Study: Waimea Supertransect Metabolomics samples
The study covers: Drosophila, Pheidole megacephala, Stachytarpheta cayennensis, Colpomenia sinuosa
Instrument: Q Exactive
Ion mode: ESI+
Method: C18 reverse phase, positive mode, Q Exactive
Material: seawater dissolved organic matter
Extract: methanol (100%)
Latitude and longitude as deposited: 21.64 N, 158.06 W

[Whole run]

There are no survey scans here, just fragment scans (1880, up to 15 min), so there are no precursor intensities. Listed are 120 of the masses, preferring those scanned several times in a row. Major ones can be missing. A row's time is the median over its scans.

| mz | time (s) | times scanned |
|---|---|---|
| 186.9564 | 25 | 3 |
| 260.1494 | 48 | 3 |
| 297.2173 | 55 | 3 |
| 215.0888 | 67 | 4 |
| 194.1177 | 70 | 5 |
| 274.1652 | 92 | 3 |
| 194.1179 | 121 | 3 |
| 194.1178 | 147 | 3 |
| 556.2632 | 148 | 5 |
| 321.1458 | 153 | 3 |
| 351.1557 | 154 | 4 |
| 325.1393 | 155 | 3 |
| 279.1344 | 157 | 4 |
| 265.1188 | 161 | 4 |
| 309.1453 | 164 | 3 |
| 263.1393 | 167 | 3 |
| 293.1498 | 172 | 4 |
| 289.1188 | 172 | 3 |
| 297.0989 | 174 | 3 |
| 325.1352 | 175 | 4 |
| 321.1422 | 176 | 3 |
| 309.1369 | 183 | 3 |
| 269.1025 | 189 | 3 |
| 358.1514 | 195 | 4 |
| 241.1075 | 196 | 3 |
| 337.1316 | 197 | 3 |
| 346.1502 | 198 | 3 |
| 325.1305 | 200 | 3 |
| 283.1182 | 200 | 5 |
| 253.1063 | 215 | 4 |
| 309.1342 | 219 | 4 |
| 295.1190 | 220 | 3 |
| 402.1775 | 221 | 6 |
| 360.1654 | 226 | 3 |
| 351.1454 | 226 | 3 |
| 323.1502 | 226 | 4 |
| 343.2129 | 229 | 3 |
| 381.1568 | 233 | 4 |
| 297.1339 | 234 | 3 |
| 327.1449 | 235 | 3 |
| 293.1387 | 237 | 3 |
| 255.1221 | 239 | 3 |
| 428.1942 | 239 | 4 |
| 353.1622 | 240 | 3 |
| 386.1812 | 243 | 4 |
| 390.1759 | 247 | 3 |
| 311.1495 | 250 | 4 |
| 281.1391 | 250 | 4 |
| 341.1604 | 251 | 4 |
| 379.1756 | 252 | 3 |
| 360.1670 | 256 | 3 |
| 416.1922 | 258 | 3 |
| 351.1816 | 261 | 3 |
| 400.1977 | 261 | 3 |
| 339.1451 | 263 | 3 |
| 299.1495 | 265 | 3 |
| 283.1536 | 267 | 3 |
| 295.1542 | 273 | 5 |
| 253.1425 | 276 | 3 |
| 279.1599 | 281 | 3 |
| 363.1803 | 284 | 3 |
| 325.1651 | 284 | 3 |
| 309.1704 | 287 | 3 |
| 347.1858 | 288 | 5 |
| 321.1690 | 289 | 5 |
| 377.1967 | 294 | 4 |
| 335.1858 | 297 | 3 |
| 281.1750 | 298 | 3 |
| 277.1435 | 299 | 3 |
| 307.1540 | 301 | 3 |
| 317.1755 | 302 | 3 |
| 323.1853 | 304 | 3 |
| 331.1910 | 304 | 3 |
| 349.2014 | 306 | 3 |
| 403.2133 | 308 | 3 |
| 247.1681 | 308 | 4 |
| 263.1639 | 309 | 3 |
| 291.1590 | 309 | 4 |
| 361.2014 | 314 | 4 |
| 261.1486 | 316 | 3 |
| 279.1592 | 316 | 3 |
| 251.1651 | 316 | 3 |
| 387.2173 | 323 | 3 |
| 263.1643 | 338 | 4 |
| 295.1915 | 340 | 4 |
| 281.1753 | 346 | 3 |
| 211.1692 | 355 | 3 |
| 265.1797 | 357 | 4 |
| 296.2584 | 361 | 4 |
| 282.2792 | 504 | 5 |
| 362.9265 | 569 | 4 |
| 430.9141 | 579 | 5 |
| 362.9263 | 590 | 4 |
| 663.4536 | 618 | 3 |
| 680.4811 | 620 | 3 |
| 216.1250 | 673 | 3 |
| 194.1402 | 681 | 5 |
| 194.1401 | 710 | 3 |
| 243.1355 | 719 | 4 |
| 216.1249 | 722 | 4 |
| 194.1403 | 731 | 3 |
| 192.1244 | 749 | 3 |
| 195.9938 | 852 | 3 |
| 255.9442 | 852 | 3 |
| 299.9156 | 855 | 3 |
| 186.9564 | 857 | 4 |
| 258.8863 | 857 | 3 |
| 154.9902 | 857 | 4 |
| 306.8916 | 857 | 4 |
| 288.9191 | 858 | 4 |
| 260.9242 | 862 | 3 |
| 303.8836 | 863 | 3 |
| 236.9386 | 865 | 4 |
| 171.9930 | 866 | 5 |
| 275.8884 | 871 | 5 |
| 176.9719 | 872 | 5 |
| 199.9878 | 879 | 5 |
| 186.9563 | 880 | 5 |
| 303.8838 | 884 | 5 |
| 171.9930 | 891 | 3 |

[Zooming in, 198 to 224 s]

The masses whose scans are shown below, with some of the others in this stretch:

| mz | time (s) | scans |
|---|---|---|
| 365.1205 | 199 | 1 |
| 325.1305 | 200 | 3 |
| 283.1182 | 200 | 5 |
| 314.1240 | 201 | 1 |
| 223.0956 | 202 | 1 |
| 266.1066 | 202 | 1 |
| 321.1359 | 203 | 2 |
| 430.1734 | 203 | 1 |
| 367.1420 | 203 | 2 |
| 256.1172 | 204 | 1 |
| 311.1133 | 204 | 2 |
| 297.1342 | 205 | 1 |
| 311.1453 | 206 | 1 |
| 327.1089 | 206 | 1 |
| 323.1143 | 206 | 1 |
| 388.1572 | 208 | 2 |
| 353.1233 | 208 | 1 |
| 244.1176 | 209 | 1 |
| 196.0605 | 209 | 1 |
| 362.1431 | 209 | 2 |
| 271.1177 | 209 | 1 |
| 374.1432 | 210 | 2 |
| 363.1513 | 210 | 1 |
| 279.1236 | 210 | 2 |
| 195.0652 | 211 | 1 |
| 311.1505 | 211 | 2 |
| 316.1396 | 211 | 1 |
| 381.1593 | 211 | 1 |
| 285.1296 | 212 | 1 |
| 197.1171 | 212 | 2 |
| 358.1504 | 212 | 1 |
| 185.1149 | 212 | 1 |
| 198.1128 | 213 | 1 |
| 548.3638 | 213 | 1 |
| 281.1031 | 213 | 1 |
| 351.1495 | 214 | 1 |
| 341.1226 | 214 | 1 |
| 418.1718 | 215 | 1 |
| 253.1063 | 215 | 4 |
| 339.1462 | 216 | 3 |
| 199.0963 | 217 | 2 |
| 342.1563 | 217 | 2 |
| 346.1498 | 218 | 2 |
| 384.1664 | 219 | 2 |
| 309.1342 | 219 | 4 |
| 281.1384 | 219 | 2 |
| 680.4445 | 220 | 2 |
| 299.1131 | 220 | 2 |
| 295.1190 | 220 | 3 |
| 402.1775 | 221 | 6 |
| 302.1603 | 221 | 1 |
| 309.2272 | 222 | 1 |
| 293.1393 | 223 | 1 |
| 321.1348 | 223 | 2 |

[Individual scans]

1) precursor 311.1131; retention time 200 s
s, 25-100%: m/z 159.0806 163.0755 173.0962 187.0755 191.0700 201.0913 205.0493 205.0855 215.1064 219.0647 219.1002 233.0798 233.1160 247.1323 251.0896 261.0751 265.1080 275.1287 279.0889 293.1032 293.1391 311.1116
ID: Composition C15H19O7+; not identified further. Another ion of the same compound would help confirm this. Confidence 0.95.
Fragment ions:
  159.0806 = C11H11O+
  163.0755 = C10H11O2+
  173.0962 = C12H13O+
  187.0755 = C12H11O2+
  191.0700 = C11H11O3+
  201.0913 = C13H13O2+
  205.0493 = C11H9O4+
  205.0855 = C12H13O3+
  215.1064 = C14H15O2+ loss of CH4O5
  219.0647 = C12H11O4+ loss of C3H8O3
  265.1080 = C14H17O5+ loss of CH2O2
  279.0889 = C14H15O6+ loss of CH4O
  293.1032 = C15H17O6+ loss of H2O
  311.1116 = C15H19O7+ (precursor)

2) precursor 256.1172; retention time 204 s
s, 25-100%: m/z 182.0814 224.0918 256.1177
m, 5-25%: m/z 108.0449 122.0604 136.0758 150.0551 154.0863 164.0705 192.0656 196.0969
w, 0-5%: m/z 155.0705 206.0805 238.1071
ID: Composition C12H18NO5+; not identified further. Confidence 1.00.
Fragment ions:
  108.0449 = C6H6NO+
  122.0604 = C7H8NO+
  136.0758 = C8H10NO+
  150.0551 = C8H8NO2+
  154.0863 = C8H12NO2+
  164.0705 = C9H10NO2+ loss of C3H8O3
  182.0814 = C9H12NO3+ loss of C3H6O2
  192.0656 = C10H10NO3+
  196.0969 = C10H14NO3+ loss of C2H4O2
  224.0918 = C11H14NO4+ loss of CH4O
  256.1177 = C12H18NO5+ (precursor)

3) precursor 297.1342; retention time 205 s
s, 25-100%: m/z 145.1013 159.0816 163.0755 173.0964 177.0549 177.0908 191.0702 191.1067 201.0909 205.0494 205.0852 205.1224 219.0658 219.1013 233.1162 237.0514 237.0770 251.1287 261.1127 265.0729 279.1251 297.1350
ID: Tentative composition C15H21O6+. Confidence 0.83.
Chance of each structure for C15H20O6 [M+H]+:
  0.15 Cyclocalopin A, CC1=CCC2(C(O)C1=O)C1C(C)COC(=O)C1OC2(C)O
  0.85 not listed
Fragment ions:
  145.1013 = C11H13+
  159.0816 = C11H11O+
  163.0755 = C10H11O2+
  173.0964 = C12H13O+
  177.0549 = C10H9O3+
  177.0908 = C11H13O2+
  191.0702 = C11H11O3+
  191.1067 = C12H15O2+
  201.0909 = C13H13O2+
  205.1224 = C13H17O2+ loss of C2H4O4
  219.0658 = C12H11O4+
  219.1013 = C13H15O3+ loss of C2H6O3
  237.0770 = C12H13O5+ loss of C3H8O
  251.1287 = C14H19O4+ loss of CH2O2
  261.1127 = C15H17O4+ loss of 2 H2O
  279.1251 = C15H19O5+ loss of H2O
  297.1350 = C15H21O6+ (precursor)

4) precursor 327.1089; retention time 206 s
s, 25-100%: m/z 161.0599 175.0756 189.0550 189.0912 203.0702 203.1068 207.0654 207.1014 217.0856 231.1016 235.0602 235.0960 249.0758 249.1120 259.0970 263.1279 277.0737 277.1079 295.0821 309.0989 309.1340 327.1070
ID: Losses from the precursor: H2O to 309.0989. Formula candidates: C16H15N4O4+, score 0.48.

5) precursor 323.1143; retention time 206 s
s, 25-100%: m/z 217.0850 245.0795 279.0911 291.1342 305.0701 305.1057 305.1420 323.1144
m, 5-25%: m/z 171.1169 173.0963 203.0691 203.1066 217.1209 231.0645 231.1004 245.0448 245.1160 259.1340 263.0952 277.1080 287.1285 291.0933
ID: Tentative composition C16H19O7+. This scan alone may not settle the call.

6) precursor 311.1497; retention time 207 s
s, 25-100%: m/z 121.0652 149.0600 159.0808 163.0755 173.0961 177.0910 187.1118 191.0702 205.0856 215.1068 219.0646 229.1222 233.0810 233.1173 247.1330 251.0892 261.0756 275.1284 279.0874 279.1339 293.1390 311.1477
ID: Likely metal adduct ion. Confidence 0.52.

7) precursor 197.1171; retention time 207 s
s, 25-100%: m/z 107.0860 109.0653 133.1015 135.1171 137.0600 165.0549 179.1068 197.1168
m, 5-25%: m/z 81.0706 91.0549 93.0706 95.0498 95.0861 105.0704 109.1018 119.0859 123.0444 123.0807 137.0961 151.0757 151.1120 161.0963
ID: [M+H]+ of C11H16O3; best candidate, uncertain: Loliolide, CC1(C)CC(O)CC2(C)OC(=O)C=C12. Confidence 0.61.
Chance of each structure for C11H16O3 [M+H]+:
  0.61 Loliolide, CC1(C)CC(O)CC2(C)OC(=O)C=C12
  0.39 not listed
Fragment ions:
  81.0706 = C6H9+
  91.0549 = C7H7+
  93.0706 = C7H9+
  95.0498 = C6H7O+
  95.0861 = C7H11+
  105.0704 = C8H9+ loss of C3H8O3
  107.0860 = C8H11+ loss of C3H6O3
  109.0653 = C7H9O+ loss of C4H8O2
  109.1018 = C8H13+ loss of C3H4O3
  119.0859 = C9H11+ loss of C2H6O3
  123.0444 = C7H7O2+ loss of C4H10O
  123.0807 = C8H11O+ loss of C3H6O2
  133.1015 = C10H13+ loss of CH2O2 + H2O
  135.1171 = C10H15+ loss of CH2O3
  137.0600 = C8H9O2+ loss of C3H8O
  137.0961 = C9H13O+ loss of C2H4O2
  151.0757 = C9H11O2+ loss of C2H6O
  151.1120 = C10H15O+ loss of CH2O2
  161.0963 = C11H13O+ loss of 2 H2O
  179.1068 = C11H15O2+ loss of H2O
  197.1168 = C11H17O3+ (precursor)

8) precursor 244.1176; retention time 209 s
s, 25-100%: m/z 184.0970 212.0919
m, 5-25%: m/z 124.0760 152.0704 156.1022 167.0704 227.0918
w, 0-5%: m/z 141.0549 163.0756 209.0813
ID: C11H18NO5+; most likely C11H17NO5 as [M+H]+. No structure assigned. Confidence 0.95.
Fragment ions:
  124.0760 = C7H10NO+
  152.0704 = C8H10NO2+ loss of C3H8O3
  156.1022 = C8H14NO2+ loss of C3H4O3
  167.0704 = C9H11O3+ loss of C2H7NO2
  184.0970 = C9H14NO3+ loss of C2H4O2
  212.0919 = C10H14NO4+ loss of CH4O
  227.0918 = C11H15O5+ loss of NH3

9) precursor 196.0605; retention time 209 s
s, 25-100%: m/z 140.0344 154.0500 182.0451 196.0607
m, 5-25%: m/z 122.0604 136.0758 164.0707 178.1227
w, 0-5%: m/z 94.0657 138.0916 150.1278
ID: C9H10NO4+; most likely C9H9NO4 as [M+H]+. No structure assigned. Confidence 0.97.
Chance of each structure for C9H9NO4 [M+H]+:
  0.20 COC(=O)c1cccc(C(=O)OC)n1
  0.80 not listed
Fragment ions:
  122.0604 = C7H8NO+ loss of C2H2O3
  140.0344 = C6H6NO3+ loss of C3H4O
  154.0500 = C7H8NO3+ loss of C2H2O
  182.0451 = C8H8NO4+ loss of CH2
  196.0607 = C9H10NO4+ (precursor)

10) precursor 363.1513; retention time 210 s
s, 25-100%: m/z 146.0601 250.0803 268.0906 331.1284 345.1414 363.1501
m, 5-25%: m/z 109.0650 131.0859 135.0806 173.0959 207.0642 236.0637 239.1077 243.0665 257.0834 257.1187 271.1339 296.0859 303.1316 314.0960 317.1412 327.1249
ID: Losses from the precursor: H2O to 345.1414, C2H4O2 to 303.1316. Small ions: 131.0859 C10H11+.

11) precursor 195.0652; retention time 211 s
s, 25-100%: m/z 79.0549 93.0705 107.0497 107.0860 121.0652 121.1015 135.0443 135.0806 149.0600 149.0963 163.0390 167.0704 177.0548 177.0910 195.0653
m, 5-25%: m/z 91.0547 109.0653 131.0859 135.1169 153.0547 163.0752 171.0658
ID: Composition C10H11O4+; not identified further. Confidence 1.00.
Fragment ions:
  79.0549 = C6H7+
  91.0547 = C7H7+
  93.0705 = C7H9+
  107.0497 = C7H7O+ loss of C3H4O3
  107.0860 = C8H11+ loss of C2O4
  109.0653 = C7H9O+ loss of C3H2O3
  121.0652 = C8H9O+ loss of C2H2O3
  135.0443 = C8H7O2+ loss of C2H4O2
  149.0600 = C9H9O2+ loss of CH2O2
  153.0547 = C8H9O3+ loss of C2H2O
  163.0390 = C9H7O3+ loss of CH4O
  167.0704 = C9H11O3+ loss of CO
  177.0548 = C10H9O3+ loss of H2O
  195.0653 = C10H11O4+ (precursor)

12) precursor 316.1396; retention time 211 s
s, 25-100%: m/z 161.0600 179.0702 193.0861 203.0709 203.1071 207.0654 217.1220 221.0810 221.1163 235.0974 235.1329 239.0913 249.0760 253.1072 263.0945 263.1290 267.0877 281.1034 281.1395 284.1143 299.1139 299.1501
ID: Likely calcium adduct ion: CaC11H27NO5Na+. Confidence 0.64.

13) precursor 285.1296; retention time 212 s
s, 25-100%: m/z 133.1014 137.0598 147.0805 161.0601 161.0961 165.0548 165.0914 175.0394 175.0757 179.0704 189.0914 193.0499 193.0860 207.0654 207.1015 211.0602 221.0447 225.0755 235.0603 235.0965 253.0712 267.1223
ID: Small ions: 133.1014 C10H13+.

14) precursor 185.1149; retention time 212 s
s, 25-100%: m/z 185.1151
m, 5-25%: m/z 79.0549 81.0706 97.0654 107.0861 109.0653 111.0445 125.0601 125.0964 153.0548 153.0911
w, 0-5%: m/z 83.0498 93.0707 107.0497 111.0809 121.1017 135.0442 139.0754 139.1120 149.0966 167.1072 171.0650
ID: Unknown.

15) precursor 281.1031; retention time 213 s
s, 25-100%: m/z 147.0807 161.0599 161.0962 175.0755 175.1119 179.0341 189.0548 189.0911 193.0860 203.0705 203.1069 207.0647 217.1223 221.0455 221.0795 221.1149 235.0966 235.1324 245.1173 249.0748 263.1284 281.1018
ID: Tentative composition C14H17O6+. Confidence 0.82.
Fragment ions:
  147.0807 = C10H11O+
  161.0599 = C10H9O2+
  161.0962 = C11H13O+
  175.0755 = C11H11O2+
  175.1119 = C12H15O+
  179.0341 = C9H7O4+
  189.0548 = C11H9O3+ loss of C3H8O3
  189.0911 = C12H13O2+ loss of C2H4O4
  193.0860 = C11H13O3+ loss of C3H4O3
  203.0705 = C12H11O3+ loss of C2H6O3
  203.1069 = C13H15O2+ loss of CH2O4
  221.0455 = C11H9O5+ loss of C3H8O
  235.0966 = C13H15O4+ loss of CH2O2
  281.1018 = C14H17O6+ (precursor)

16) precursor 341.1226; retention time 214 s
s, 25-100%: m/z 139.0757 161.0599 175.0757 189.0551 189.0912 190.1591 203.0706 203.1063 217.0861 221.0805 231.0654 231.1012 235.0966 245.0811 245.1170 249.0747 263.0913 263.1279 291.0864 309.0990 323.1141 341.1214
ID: Tentative composition C16H21O8+. Confidence 0.63.
Fragment ions:
  139.0757 = C8H11O2+
  161.0599 = C10H9O2+
  175.0757 = C11H11O2+
  189.0551 = C11H9O3+
  189.0912 = C12H13O2+
  203.0706 = C12H11O3+
  203.1063 = C13H15O2+
  217.0861 = C13H13O3+
  221.0805 = C12H13O4+
  231.0654 = C13H11O4+
  231.1012 = C14H15O3+
  235.0966 = C13H15O4+
  245.0811 = C14H13O4+
  245.1170 = C15H17O3+ loss of CH4O5
  263.0913 = C14H15O5+ loss of C2H6O3
  263.1279 = C15H19O4+ loss of CH2O4
  291.0864 = C15H15O6+
  309.0990 = C15H17O7+ loss of CH4O
  323.1141 = C16H19O7+ loss of H2O
  341.1214 = C16H21O8+ (precursor)

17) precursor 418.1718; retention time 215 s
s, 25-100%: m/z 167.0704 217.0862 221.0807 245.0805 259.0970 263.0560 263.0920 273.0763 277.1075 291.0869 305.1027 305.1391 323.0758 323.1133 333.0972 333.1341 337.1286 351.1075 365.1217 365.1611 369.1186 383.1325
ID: C18H28NO10+; most likely C18H24O10 as [M+NH4]+. No structure assigned. Confidence 0.87.
Fragment ions:
  167.0704 = C9H11O3+
  217.0862 = C13H13O3+
  221.0807 = C12H13O4+
  259.0970 = C15H15O4+
  273.0763 = C15H13O5+
  277.1075 = C15H17O5+
  291.0869 = C15H15O6+
  305.1027 = C16H17O6+
  305.1391 = C17H21O5+
  323.0758 = C15H15O8+
  323.1133 = C16H19O7+
  333.0972 = C17H17O7+
  337.1286 = C17H21O7+
  351.1075 = C17H19O8+
  369.1186 = C17H21O9+

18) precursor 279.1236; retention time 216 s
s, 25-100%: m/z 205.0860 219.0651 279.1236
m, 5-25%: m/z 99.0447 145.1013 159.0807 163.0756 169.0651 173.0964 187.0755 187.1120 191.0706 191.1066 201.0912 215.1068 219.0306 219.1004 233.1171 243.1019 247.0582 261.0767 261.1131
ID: Composition C15H19O5+; not identified further. Confidence 1.00.
Fragment ions:
  99.0447 = C5H7O2+
  145.1013 = C11H13+
  159.0807 = C11H11O+
  163.0756 = C10H11O2+
  169.0651 = C12H9O+
  173.0964 = C12H13O+
  187.0755 = C12H11O2+ loss of C3H8O3
  187.1120 = C13H15O+ loss of C2H4O4
  191.0706 = C11H11O3+ loss of C4H8O2
  191.1066 = C12H15O2+ loss of C3H4O3
  201.0912 = C13H13O2+ loss of C2H6O3
  205.0860 = C12H13O3+ loss of C3H6O2
  215.1068 = C14H15O2+ loss of CH2O2 + H2O
  219.0651 = C12H11O4+ loss of C3H8O
  233.1171 = C14H17O3+ loss of CH2O2
  243.1019 = C15H15O3+ loss of 2 H2O
  261.1131 = C15H17O4+ loss of H2O
  279.1236 = C15H19O5+ (precursor)

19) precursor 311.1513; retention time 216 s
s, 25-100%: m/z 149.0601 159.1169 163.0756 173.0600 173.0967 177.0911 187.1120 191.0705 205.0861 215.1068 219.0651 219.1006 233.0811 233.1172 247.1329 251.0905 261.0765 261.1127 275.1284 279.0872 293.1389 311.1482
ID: C16H23O6+; most likely C16H22O6 as [M+H]+. No structure assigned. Confidence 0.93.
Fragment ions:
  149.0601 = C9H9O2+
  159.1169 = C12H15+
  163.0756 = C10H11O2+
  173.0967 = C12H13O+
  177.0911 = C11H13O2+
  187.1120 = C13H15O+
  191.0705 = C11H11O3+
  205.0861 = C12H13O3+
  215.1068 = C14H15O2+
  233.0811 = C13H13O4+
  233.1172 = C14H17O3+ loss of C2H6O3
  247.1329 = C15H19O3+ loss of CH2O2 + H2O
  261.1127 = C15H17O4+
  275.1284 = C16H19O4+ loss of 2 H2O
  293.1389 = C16H21O5+ loss of H2O
  311.1482 = C16H23O6+ (precursor)

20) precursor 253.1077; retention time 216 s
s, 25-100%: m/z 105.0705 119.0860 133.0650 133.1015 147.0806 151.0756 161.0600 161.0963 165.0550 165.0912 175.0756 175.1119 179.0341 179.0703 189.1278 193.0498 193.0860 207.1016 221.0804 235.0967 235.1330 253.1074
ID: Composition C13H17O5+; not identified further. Confidence 1.00.
Fragment ions:
  105.0705 = C8H9+
  119.0860 = C9H11+
  133.0650 = C9H9O+
  133.1015 = C10H13+
  147.0806 = C10H11O+
  151.0756 = C9H11O2+
  161.0600 = C10H9O2+ loss of C3H8O3
  161.0963 = C11H13O+ loss of C2H4O4
  165.0550 = C9H9O3+ loss of C4H8O2
  165.0912 = C10H13O2+ loss of C3H4O3
  175.0756 = C11H11O2+ loss of C2H6O3
  175.1119 = C12H15O+ loss of CH2O4
  179.0341 = C9H7O4+ loss of C4H10O
  179.0703 = C10H11O3+ loss of C3H6O2
  193.0498 = C10H9O4+ loss of C3H8O
  193.0860 = C11H13O3+ loss of C2H4O2
  207.1016 = C12H15O3+ loss of CH2O2
  221.0804 = C12H13O4+ loss of CH4O
  235.0967 = C13H15O4+ loss of H2O
  253.1074 = C13H17O5+ (precursor)

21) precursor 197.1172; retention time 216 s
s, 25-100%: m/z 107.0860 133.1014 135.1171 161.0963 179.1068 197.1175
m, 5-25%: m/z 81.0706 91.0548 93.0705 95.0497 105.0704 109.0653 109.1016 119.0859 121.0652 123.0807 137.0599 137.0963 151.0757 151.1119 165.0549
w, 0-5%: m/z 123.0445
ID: [M+H]+ of Loliolide (C11H16O3); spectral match. C1C(O)CC(C)(C)C2=CC(=O)OC12C.
Fragment ions:
  81.0706 = C6H9+
  91.0548 = C7H7+
  93.0705 = C7H9+
  95.0497 = C6H7O+
  105.0704 = C8H9+ loss of C3H8O3
  107.0860 = C8H11+ loss of C3H6O3
  109.0653 = C7H9O+ loss of C4H8O2
  109.1016 = C8H13+ loss of C3H4O3
  119.0859 = C9H11+ loss of C2H6O3
  121.0652 = C8H9O+ loss of C3H8O2
  123.0445 = C7H7O2+ loss of C4H10O
  123.0807 = C8H11O+ loss of C3H6O2
  133.1014 = C10H13+ loss of CH2O2 + H2O
  135.1171 = C10H15+ loss of CH2O3
  137.0599 = C8H9O2+ loss of C3H8O
  137.0963 = C9H13O+ loss of C2H4O2
  151.0757 = C9H11O2+ loss of C2H6O
  151.1119 = C10H15O+ loss of CH2O2
  161.0963 = C11H13O+ loss of 2 H2O
  179.1068 = C11H15O2+ loss of H2O
  197.1175 = C11H17O3+ (precursor)

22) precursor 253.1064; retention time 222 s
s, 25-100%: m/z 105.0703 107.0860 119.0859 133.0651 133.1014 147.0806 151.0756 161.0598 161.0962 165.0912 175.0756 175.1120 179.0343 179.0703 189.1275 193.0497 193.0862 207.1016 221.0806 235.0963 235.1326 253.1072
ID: Composition C13H17O5+; not identified further. Confidence 1.00.
Fragment ions:
  105.0703 = C8H9+
  107.0860 = C8H11+
  119.0859 = C9H11+
  133.0651 = C9H9O+
  133.1014 = C10H13+
  147.0806 = C10H11O+
  151.0756 = C9H11O2+
  161.0598 = C10H9O2+ loss of C3H8O3
  161.0962 = C11H13O+ loss of C2H4O4
  165.0912 = C10H13O2+ loss of C3H4O3
  175.0756 = C11H11O2+ loss of C2H6O3
  175.1120 = C12H15O+ loss of CH2O4
  179.0343 = C9H7O4+ loss of C4H10O
  179.0703 = C10H11O3+ loss of C3H6O2
  193.0497 = C10H9O4+ loss of C3H8O
  193.0862 = C11H13O3+ loss of C2H4O2
  207.1016 = C12H15O3+ loss of CH2O2
  221.0806 = C12H13O4+ loss of CH4O
  235.0963 = C13H15O4+ loss of H2O
  253.1072 = C13H17O5+ (precursor)

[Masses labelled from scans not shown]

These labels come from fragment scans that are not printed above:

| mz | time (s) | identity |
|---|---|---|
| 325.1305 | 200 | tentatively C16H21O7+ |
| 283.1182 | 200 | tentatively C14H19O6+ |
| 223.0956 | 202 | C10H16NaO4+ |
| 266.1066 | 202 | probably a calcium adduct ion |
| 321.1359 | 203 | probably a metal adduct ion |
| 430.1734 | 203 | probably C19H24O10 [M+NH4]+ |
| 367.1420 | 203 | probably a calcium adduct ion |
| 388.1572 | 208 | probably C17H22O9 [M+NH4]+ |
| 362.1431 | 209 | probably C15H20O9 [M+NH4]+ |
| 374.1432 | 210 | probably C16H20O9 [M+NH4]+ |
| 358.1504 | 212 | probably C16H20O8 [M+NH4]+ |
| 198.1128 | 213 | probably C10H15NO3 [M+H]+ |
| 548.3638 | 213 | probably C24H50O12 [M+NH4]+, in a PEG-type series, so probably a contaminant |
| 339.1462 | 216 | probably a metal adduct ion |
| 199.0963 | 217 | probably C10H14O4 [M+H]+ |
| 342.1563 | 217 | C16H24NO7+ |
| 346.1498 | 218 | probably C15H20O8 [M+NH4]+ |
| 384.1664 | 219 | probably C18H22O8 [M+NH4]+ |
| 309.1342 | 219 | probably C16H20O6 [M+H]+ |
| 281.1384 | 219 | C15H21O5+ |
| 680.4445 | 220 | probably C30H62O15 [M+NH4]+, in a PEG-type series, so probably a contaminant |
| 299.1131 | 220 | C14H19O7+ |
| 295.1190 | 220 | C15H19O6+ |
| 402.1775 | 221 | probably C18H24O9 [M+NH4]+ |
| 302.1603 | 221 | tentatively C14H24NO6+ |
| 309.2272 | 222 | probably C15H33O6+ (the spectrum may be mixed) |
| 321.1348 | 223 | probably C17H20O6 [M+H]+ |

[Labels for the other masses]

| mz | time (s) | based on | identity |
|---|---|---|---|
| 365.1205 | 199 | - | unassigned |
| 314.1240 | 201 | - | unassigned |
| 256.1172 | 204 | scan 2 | C12H18NO5+ |
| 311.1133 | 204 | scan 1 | probably C15H19O7+ |
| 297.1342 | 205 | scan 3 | tentatively C15H21O6+ |
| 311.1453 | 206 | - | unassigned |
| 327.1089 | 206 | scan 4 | unassigned |
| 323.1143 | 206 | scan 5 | tentatively C16H19O7+ |
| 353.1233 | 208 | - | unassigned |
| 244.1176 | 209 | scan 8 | probably C11H17NO5 [M+H]+ |
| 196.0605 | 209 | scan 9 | probably C9H9NO4 [M+H]+ |
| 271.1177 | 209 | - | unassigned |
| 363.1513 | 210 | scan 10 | unassigned |
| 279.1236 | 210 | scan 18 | C15H19O5+ |
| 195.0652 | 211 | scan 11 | C10H11O4+ |
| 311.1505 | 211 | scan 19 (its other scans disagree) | probably C16H22O6 [M+H]+ |
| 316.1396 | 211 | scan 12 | probably a calcium adduct ion |
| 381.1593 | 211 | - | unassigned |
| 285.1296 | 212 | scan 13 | unassigned |
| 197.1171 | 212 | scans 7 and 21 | putatively Loliolide, C11H16O3 [M+H]+ |
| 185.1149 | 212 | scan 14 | unassigned |
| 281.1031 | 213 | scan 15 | tentatively C14H17O6+ |
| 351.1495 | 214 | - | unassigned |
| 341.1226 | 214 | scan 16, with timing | probably [M+H]+ of the molecule that gives 358.1504 (C16H20O8) |
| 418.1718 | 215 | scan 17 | probably C18H24O10 [M+NH4]+ |
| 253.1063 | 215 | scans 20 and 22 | C13H17O5+ |
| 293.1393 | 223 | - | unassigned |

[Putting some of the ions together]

- At 212 s, 2 masses probably come from one molecule, C16H20O8: 358.1504 [M+NH4]+ and 341.1226 [M+H]+.